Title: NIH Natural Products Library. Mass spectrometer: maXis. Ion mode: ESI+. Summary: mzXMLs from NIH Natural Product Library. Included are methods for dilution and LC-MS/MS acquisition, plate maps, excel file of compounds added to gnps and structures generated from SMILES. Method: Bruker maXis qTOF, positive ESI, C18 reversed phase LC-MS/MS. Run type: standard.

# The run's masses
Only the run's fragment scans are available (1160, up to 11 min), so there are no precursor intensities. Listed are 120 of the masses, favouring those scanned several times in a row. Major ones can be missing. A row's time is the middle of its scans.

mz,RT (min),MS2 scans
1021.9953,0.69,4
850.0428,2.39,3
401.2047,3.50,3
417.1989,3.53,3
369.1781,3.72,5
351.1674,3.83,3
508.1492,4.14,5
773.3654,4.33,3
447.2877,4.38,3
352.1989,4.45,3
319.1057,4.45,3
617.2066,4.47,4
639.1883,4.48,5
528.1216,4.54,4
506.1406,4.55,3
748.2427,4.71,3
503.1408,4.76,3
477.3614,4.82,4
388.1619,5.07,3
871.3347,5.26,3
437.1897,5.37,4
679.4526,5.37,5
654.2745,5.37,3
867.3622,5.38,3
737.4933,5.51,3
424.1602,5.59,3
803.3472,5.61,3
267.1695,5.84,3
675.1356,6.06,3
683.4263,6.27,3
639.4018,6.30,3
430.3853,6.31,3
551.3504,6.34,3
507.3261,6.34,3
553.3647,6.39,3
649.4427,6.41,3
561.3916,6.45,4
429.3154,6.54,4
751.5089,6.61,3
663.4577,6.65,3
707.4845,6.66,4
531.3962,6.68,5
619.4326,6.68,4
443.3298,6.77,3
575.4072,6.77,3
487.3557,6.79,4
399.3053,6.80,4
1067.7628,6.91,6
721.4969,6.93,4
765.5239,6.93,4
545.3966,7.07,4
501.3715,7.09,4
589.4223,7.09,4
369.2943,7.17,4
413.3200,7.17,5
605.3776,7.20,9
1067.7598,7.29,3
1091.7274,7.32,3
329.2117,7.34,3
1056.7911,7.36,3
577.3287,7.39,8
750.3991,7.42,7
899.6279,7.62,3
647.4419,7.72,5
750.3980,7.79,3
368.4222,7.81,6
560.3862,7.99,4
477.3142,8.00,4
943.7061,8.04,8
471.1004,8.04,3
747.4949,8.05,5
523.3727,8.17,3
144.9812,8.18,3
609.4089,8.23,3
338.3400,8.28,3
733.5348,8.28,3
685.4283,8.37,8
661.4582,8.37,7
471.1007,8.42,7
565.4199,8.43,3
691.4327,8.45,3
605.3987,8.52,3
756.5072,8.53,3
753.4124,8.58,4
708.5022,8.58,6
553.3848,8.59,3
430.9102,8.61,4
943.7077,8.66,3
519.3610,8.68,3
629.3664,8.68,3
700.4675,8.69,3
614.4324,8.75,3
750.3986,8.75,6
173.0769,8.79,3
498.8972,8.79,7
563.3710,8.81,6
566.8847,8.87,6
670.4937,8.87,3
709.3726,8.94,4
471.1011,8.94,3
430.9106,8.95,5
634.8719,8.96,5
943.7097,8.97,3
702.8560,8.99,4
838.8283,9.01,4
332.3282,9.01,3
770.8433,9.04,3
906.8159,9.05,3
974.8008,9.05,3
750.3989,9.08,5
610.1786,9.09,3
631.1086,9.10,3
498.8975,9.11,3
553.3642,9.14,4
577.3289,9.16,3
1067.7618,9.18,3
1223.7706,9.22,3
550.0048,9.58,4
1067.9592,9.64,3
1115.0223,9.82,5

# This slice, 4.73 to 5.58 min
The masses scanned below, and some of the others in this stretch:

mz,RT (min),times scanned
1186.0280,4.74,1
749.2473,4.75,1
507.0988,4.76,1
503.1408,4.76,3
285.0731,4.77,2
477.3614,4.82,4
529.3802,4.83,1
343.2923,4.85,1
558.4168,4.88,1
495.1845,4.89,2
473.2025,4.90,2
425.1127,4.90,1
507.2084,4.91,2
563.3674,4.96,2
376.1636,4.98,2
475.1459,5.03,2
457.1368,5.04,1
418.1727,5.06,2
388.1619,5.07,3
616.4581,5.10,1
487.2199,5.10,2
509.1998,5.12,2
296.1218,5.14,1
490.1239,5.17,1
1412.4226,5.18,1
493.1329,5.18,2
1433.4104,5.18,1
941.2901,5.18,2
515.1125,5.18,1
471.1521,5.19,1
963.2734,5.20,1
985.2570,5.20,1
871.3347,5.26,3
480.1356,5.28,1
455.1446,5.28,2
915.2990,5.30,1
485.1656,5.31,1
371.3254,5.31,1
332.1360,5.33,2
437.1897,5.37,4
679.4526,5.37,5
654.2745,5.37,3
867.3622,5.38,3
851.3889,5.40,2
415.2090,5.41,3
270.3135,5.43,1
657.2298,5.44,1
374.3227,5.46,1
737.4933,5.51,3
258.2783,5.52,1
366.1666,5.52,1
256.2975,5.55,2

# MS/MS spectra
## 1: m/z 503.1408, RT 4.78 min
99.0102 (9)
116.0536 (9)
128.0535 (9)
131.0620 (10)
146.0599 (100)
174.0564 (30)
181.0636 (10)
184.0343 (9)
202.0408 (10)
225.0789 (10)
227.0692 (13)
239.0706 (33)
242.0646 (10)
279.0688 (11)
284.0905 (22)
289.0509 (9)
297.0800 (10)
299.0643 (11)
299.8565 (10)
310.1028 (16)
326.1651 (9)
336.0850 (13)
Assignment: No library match. Formula candidates: C20H28N2O11P+ 0.12.

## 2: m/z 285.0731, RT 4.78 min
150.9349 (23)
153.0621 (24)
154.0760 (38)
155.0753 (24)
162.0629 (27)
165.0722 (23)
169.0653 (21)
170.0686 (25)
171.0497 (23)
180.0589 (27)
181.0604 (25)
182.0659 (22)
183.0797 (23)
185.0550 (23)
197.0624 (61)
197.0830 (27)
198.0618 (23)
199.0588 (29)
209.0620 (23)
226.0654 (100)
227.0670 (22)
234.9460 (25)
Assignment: Composition C16H13O5+; not identified further. A better scan would help confirm this. Much of the strong signal is not assigned to this ion.

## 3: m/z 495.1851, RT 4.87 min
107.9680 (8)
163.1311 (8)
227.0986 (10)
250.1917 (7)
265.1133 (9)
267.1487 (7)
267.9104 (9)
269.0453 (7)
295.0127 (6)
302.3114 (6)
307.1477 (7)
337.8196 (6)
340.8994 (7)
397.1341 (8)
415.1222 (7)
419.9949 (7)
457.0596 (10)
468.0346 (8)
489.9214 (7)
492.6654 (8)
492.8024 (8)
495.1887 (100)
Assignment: Composition C28H28N2NaO5+; not identified further. This ion alone may not settle the call.

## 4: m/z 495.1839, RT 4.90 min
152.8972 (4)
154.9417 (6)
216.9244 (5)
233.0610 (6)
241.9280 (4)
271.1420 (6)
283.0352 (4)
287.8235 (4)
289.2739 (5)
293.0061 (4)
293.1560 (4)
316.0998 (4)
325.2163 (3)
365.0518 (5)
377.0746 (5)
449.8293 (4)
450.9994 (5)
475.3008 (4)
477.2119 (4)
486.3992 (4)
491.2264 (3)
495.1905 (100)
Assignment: Composition C28H28N2NaO5+; not identified further. This ion alone may not settle the call.

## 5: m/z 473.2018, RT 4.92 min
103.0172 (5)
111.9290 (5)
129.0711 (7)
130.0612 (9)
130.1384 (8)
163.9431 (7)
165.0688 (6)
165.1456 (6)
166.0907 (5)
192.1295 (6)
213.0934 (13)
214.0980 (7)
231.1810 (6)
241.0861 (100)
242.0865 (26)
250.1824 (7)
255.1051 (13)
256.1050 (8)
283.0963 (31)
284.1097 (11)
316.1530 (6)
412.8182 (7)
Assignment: Likely formula C28H28N2O5 ([M+H]+, ion C28H29N2O5+). Class: Coumarins and derivatives. A better scan would help confirm this.
Annotated peaks:
- 316.1530 = C18H22NO4+
- 284.1097 = C20H14NO+
- 283.0963 = C17H15O4+
- 241.0861 = C15H13O3+
- 213.0934 = C14H13O2+
- 165.0688 = C13H9+
- 129.0711 = C10H9+

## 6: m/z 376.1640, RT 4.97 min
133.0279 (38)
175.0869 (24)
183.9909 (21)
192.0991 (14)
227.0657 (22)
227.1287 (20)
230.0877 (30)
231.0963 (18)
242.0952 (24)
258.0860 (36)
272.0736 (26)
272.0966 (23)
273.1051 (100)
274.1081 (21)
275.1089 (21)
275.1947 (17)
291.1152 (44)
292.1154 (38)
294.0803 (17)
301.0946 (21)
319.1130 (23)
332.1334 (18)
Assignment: Likely formula C22H21N3O3 ([M+H]+, ion C22H22N3O3+).
Annotated peaks:
- 301.0946 = C19H13N2O2+
- 291.1152 = C18H15N2O2+
- 273.1051 = C18H13N2O+
- 272.0736 = C18H10NO2+
- 258.0860 = C13H12N3O3+
- 175.0869 = C10H11N2O+
- 133.0279 = C8H5O2+
Possible structures for C22H21N3O3 [M+H]+ (probability):
- 34% COc1cccc(-c2nc(C(=O)NCCCO)cc3c2[nH]c2ccccc23)c1
- 15% COc1ccc(-c2nc(C(=O)NCCCO)cc3c2[nH]c2ccccc23)cc1
- 11% COCCNC(=O)c1cc2c([nH]c3ccccc32)c(-c2ccc(OC)cc2)n1
- 10% COc1ccccc1-c1nc(C(=O)NCCCO)cc2c1[nH]c1ccccc12
- 30% none of these

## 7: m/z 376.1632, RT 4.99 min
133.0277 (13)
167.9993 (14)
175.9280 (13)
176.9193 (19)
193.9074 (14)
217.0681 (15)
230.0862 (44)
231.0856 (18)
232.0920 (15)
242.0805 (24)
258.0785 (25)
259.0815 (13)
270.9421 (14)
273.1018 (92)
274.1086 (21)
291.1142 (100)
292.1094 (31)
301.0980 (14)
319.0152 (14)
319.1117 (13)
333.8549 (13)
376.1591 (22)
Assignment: Likely formula C22H21N3O3 ([M+H]+, ion C22H22N3O3+). Class: Harmala alkaloids.
Annotated peaks:
- 301.0980 = C19H13N2O2+
- 291.1142 = C18H15N2O2+
- 273.1018 = C18H13N2O+
- 242.0805 = C14H12NO3+
- 133.0277 = C8H5O2+
Possible structures for C22H21N3O3 [M+H]+ (probability):
- 38% COc1cccc(-c2nc(C(=O)NCCCO)cc3c2[nH]c2ccccc23)c1
- 13% COCCNC(=O)c1cc2c([nH]c3ccccc32)c(-c2ccc(OC)cc2)n1
- 11% COc1ccccc1-c1nc(C(=O)NCCCO)cc2c1[nH]c1ccccc12
- 10% COc1ccc(-c2nc(C(=O)NCCCO)cc3c2[nH]c2ccccc23)cc1
- 28% none of these

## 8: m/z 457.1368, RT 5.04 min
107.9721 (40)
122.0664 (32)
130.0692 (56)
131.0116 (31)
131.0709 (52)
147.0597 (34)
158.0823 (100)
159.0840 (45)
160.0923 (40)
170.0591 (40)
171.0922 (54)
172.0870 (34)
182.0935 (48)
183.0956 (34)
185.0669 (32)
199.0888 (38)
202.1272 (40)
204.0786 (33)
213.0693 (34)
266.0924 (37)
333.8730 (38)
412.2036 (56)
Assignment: Best ion formula, uncertain: C26H21N2O6+.

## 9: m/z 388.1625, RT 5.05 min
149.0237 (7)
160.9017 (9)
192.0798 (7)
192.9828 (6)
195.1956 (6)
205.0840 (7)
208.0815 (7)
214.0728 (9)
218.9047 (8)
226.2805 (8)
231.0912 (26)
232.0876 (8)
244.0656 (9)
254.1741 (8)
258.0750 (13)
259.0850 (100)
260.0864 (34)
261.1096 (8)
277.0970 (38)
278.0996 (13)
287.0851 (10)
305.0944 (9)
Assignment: Best ion formula, uncertain: C23H22N3O3+. A better scan would help confirm this.
Annotated peaks:
- 287.0851 = C18H11N2O2+
- 277.0970 = C17H13N2O2+
- 259.0850 = C17H11N2O+
- 232.0876 = C15H10N3+
- 231.0912 = C16H11N2+
- 192.0798 = C14H10N+
- 149.0237 = C8H5O3+

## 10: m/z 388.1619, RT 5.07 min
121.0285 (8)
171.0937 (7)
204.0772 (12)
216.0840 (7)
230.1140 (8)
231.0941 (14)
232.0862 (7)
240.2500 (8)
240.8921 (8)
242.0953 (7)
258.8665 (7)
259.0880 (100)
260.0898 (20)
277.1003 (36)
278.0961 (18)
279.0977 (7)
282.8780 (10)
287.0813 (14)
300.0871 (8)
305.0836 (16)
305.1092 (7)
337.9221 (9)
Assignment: Best ion formula, uncertain: C23H22N3O3+. A better scan would help confirm this.
Annotated peaks:
- 305.1092 = C22H13N2+
- 287.0813 = C18H11N2O2+
- 259.0880 = C17H11N2O+
- 232.0862 = C15H10N3+
- 231.0941 = C16H11N2+
- 204.0772 = C10H10N3O2+
- 171.0937 = C11H11N2+
- 121.0285 = C7H5O2+

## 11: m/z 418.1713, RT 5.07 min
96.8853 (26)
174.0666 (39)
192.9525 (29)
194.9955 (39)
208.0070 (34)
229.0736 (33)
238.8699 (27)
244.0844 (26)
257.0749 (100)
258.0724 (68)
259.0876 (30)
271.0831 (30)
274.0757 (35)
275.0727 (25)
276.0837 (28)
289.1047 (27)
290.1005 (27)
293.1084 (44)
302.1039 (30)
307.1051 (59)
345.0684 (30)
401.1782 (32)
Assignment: Best ion formula, uncertain: C24H24N3O4+. A better scan would help confirm this.
Annotated peaks:
- 307.1051 = C18H15N2O3+
- 293.1084 = C21H13N2+
- 290.1005 = C22H12N+
- 289.1047 = C23H13+
- 275.0727 = C18H11O3+
- 259.0876 = C17H11N2O+
- 174.0666 = C9H8N3O+

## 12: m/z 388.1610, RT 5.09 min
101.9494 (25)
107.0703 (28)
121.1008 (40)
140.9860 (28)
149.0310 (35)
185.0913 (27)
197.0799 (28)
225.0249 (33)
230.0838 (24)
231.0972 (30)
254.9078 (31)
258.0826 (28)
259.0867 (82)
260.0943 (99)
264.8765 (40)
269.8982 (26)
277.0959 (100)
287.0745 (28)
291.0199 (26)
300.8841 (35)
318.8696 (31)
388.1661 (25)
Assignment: Best ion formula, uncertain: C23H22N3O3+. A better scan would help confirm this. Much of the strong signal is not assigned to this ion.

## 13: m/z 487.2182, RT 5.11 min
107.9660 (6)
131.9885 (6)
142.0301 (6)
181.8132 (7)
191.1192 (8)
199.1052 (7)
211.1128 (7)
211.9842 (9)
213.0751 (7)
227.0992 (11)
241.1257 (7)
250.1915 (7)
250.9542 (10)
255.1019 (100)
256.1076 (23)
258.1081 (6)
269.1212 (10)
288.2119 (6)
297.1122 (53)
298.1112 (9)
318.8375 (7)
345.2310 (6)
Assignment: Best ion formula, uncertain: C29H31N2O5+. Class: Coumarins and derivatives.
Annotated peaks:
- 297.1122 = C18H17O4+
- 255.1019 = C16H15O3+
- 241.1257 = C16H17O2+
- 213.0751 = C10H13O5+
- 211.1128 = C15H15O+
- 191.1192 = C11H15N2O+

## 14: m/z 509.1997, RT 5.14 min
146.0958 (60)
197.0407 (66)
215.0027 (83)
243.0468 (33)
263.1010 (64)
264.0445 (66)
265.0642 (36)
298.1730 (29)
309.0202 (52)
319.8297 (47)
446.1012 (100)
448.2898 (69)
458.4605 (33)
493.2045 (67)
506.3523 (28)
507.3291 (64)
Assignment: Best ion formula, uncertain: C29H30N2NaO5+. This ion alone may not settle the call.

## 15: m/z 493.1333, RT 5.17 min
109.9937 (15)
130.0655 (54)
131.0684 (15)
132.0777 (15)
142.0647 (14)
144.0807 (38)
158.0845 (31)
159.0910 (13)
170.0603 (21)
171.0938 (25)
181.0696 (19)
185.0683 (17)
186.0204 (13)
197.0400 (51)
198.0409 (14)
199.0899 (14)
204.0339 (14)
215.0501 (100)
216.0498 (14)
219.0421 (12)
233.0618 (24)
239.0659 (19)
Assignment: [M+Na]+ of C27H22N2O6; best candidate, uncertain: Cc1c(OCC(=O)NC(Cc2c[nH]c3ccccc23)C(=O)O)ccc2c1oc(=O)c1ccccc12. Class: Carboxylic acids and derivatives. This ion alone may not settle the call.
Annotated peaks:
- 233.0618 = C16H9O2+
- 185.0683 = C9H10N2NaO+
- 171.0938 = C11H11N2+
- 170.0603 = C11H8NO+
- 132.0777 = C7H11NNa+
- 130.0655 = C9H8N+

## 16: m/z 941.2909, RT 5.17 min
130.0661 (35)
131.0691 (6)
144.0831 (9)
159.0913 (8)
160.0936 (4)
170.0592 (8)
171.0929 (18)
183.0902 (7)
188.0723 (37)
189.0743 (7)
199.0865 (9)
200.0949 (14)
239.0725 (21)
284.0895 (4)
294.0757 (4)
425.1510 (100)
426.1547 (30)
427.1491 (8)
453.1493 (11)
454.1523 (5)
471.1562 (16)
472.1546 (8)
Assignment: Best ion formula, uncertain: C54H45N4O12+. This ion alone may not settle the call.
Annotated peaks:
- 239.0725 = C15H11O3+
- 199.0865 = C12H11N2O+
- 188.0723 = C11H10NO2+
- 171.0929 = C11H11N2+
- 159.0913 = C10H11N2+
- 144.0831 = C10H10N+
- 130.0661 = C9H8N+

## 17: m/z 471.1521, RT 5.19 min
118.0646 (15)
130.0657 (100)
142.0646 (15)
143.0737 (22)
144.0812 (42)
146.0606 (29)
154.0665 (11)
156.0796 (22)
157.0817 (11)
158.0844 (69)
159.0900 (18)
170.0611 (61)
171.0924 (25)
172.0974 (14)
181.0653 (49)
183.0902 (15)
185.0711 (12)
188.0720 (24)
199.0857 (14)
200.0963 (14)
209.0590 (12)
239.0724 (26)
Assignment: Comes out with scan 15, and the two masses fit one molecule, C27H22N2O6, as [M+Na]+ there and [M+H]+ here. Going by this scan only: Neutral formula C27H22N2O6 ([M+H]+); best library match 3-(1H-indol-3-yl)-2-[[2-(4-methyl-6-oxobenzo[c]chromen-3-yl)oxyacetyl]amino]propanoic acid, SMILES Cc1c(OCC(=O)NC(Cc2c[nH]c3ccccc23)C(=O)O)ccc2c1oc(=O)c1ccccc12. (Organic acids and derivatives / Carboxylic acids and derivatives).
Annotated peaks:
- 239.0724 = C15H11O3+ from *COc1ccc2c(oc(=O)c3ccccc32)c1C
- 209.0590 = C14H9O2+ from *c1ccc2c(oc(=O)c3ccccc32)c1C
- 199.0857 = C12H11N2O+
- 188.0720 = C11H10NO2+ from *C(Cc1c[nH]c2ccccc12)C(=O)O
- 185.0711 = C11H9N2O+
- 181.0653 = C13H9O+
- 171.0924 = C11H11N2+
- 170.0611 = C11H8NO+
- 156.0796 = C11H10N+
- 154.0665 = C11H8N+
- 146.0606 = C9H8NO+
- 144.0812 = C10H10N+
- 142.0646 = C10H8N+
- 130.0657 = C9H8N+ indolylmethyl (quinolinium)
- 118.0646 = C8H8N+ from *c1c[nH]c2ccccc12

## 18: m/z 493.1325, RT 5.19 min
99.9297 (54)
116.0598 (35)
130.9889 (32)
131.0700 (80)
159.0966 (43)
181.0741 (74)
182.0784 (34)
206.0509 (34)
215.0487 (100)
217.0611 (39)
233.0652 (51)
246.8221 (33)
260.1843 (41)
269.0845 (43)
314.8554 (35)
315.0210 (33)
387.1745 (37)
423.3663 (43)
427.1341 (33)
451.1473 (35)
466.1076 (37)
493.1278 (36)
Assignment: Comes out with scan 17, and the two masses fit one molecule, C27H22N2O6, as [M+H]+ there and [M+Na]+ here. From this scan alone: [M+Na]+ of C27H22N2O6; best candidate, uncertain: Cc1c(OCC(=O)NC(Cc2c[nH]c3ccccc23)C(=O)O)ccc2c1oc(=O)c1ccccc12. Class: Carboxylic acids and derivatives. This ion alone may not settle the call.
Annotated peaks:
- 427.1341 = C25H19N2O5+
- 181.0741 = C10H10N2Na+
- 131.0700 = C6H11O3+

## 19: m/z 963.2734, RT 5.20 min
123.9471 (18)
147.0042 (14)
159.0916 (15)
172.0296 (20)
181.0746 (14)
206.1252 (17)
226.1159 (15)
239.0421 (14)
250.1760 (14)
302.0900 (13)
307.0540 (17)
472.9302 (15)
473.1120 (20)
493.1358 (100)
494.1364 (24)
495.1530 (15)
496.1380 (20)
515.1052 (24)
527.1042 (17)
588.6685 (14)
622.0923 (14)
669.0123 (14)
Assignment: Comes out with scan 17, and together they fit one molecule, C27H22N2O6, as [M+H]+ there and [2M+Na]+ here. Going by this scan only: [2M+Na]+ of C27H22N2O6; best candidate, uncertain: Cc1c(OCC(=O)NC(Cc2c[nH]c3ccccc23)C(=O)O)ccc2c1oc(=O)c1ccccc12. Class: Carboxylic acids and derivatives. This ion alone may not settle the call.
Annotated peaks:
- 226.1159 = C8H17N3NaO3+
- 206.1252 = C9H17N3NaO+

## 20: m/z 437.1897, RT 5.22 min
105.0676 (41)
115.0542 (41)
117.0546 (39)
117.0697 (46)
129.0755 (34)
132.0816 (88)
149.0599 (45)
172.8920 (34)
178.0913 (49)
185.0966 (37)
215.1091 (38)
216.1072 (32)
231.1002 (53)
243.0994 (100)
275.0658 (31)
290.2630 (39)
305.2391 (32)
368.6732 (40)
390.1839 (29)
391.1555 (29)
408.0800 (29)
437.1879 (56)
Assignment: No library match. No confident formula. Small ions: 132.0816 C9H10N+, 117.0546 C5H9O3+.

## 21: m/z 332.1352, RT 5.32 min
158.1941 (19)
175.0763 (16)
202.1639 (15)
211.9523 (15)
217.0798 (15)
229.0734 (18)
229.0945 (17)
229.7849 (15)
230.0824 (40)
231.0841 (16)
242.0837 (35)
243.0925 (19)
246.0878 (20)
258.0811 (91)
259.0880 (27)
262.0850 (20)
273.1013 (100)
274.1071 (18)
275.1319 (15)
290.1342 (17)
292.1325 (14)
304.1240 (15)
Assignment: Best ion formula, uncertain: C20H18N3O2+. A better scan would help confirm this.
Annotated peaks:
- 292.1325 = C19H18NO2+
- 273.1013 = C18H13N2O+
- 262.0850 = C17H12NO2+
- 259.0880 = C17H11N2O+
- 243.0925 = C17H11N2+
- 175.0763 = C11H11O2+
Possible structures for C20H17N3O2 [M+H]+ (probability):
- 27% CNC(=O)c1cc2c([nH]c3ccccc32)c(-c2ccc(OC)cc2)n1
- 5% CNC(=O)c1cc2c([nH]c3ccccc32)c(-c2cccc(OC)c2)n1 (in silico)
- 68% none of these

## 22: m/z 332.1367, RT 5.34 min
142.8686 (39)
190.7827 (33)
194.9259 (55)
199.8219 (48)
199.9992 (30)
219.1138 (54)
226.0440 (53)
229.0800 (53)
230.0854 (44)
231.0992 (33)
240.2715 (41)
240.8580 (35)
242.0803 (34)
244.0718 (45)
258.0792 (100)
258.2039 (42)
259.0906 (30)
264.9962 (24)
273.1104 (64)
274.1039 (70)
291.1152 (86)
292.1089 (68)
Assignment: Composition C20H18N3O2+; not identified further. A better scan would help confirm this. Much of the strong signal is not assigned to this ion.

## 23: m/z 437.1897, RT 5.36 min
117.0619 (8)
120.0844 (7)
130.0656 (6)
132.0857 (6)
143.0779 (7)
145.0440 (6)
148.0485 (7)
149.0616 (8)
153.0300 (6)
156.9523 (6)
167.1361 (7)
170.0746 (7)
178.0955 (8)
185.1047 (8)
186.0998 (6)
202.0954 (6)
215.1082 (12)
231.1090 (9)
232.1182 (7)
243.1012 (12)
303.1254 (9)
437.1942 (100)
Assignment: Best ion formula, uncertain: C24H30NaO6+. A better scan would help confirm this.

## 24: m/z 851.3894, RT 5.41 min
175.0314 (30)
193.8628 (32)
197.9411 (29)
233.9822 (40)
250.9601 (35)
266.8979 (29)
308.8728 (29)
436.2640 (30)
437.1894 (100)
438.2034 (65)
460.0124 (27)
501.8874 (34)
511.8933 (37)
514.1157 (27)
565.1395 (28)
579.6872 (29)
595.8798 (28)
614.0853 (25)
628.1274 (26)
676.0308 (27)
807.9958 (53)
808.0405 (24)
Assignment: Best ion formula, uncertain: C48H60NaO12+. A better scan would help confirm this. Much of the strong signal is not assigned to this ion.

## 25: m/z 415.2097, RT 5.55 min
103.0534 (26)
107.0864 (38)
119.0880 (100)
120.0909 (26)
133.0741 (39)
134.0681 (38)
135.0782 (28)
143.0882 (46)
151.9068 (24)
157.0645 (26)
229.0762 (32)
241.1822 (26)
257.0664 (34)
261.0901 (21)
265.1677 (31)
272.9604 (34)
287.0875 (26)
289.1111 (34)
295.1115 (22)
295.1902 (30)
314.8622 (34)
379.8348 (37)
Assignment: Best ion formula, uncertain: C22H32NaO6+. A better scan would help confirm this. Much of the strong signal is not assigned to this ion.

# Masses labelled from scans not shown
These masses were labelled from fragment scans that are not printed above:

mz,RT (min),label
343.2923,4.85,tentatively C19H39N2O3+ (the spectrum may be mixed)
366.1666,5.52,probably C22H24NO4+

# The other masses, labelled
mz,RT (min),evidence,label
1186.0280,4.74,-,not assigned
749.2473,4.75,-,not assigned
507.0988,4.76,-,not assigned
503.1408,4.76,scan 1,not assigned
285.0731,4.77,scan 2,probably C16H13O5+ (the spectrum may be mixed)
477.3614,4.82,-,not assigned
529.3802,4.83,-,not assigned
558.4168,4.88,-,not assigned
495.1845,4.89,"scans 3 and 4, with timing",probably [M+Na]+ of the molecule that gives 473.2025 (C28H28N2O5)
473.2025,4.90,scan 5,probably C28H28N2O5 [M+H]+
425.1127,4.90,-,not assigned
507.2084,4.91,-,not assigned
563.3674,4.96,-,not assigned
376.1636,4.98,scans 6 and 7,probably C22H21N3O3 [M+H]+
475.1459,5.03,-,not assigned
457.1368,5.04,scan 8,tentatively C26H21N2O6+
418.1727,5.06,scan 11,tentatively C24H24N3O4+
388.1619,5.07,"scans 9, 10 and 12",tentatively C23H22N3O3+
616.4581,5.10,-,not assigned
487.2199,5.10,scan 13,tentatively C29H31N2O5+
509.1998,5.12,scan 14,tentatively C29H30N2NaO5+
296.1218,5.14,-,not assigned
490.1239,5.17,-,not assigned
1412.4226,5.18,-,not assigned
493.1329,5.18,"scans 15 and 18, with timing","tentatively Cc1c(OCC(=O)NC(Cc2c[nH]c3ccccc23)C(=O)O)ccc2c1oc(=O)c1ccccc12, C27H22N2O6 [M+Na]+, though it may just be [M+Na]+ of the molecule that gives 471.1521 (C27H22N2O6)"
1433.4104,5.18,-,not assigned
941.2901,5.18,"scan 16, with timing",probably [2M+H]+ of the molecule that gives 471.1521 (C27H22N2O6)
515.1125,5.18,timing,probably [M+2Na-H]+ of the molecule that gives 471.1521 (C27H22N2O6)
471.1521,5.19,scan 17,"putatively 3-(1H-indol-3-yl)-2-[[2-(4-methyl-6-oxobenzo[c]chromen-3-yl)oxyacetyl]amino]propanoic acid, C27H22N2O6 [M+H]+"
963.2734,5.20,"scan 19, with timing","tentatively Cc1c(OCC(=O)NC(Cc2c[nH]c3ccccc23)C(=O)O)ccc2c1oc(=O)c1ccccc12, C27H22N2O6 [2M+Na]+, though it may just be [2M+Na]+ of the molecule that gives 471.1521 (C27H22N2O6)"
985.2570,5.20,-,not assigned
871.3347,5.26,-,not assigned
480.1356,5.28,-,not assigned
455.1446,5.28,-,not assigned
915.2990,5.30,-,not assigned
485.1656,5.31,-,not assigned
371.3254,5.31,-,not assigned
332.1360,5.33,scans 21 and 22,tentatively C20H18N3O2+
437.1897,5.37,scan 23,tentatively C24H30NaO6+
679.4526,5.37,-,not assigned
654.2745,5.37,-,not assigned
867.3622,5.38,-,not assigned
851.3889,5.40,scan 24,tentatively C48H60NaO12+ (the spectrum may be mixed)
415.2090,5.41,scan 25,tentatively C22H32NaO6+ (the spectrum may be mixed)
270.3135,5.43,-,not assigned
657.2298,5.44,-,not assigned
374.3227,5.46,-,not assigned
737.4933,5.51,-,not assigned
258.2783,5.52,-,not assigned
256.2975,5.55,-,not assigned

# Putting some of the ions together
- At 4.90 min, 2 masses probably come from one molecule, C28H28N2O5: 473.2025 [M+H]+ and 495.1845 [M+Na]+.
- At 5.19 min, 3 masses probably come from one molecule, putatively 3-(1H-indol-3-yl)-2-[[2-(4-methyl-6-oxobenzo[c]chromen-3-yl)oxyacetyl]amino]propanoic acid (C27H22N2O6): 471.1521 [M+H]+, 515.1125 [M+2Na-H]+ and 941.2901 [2M+H]+.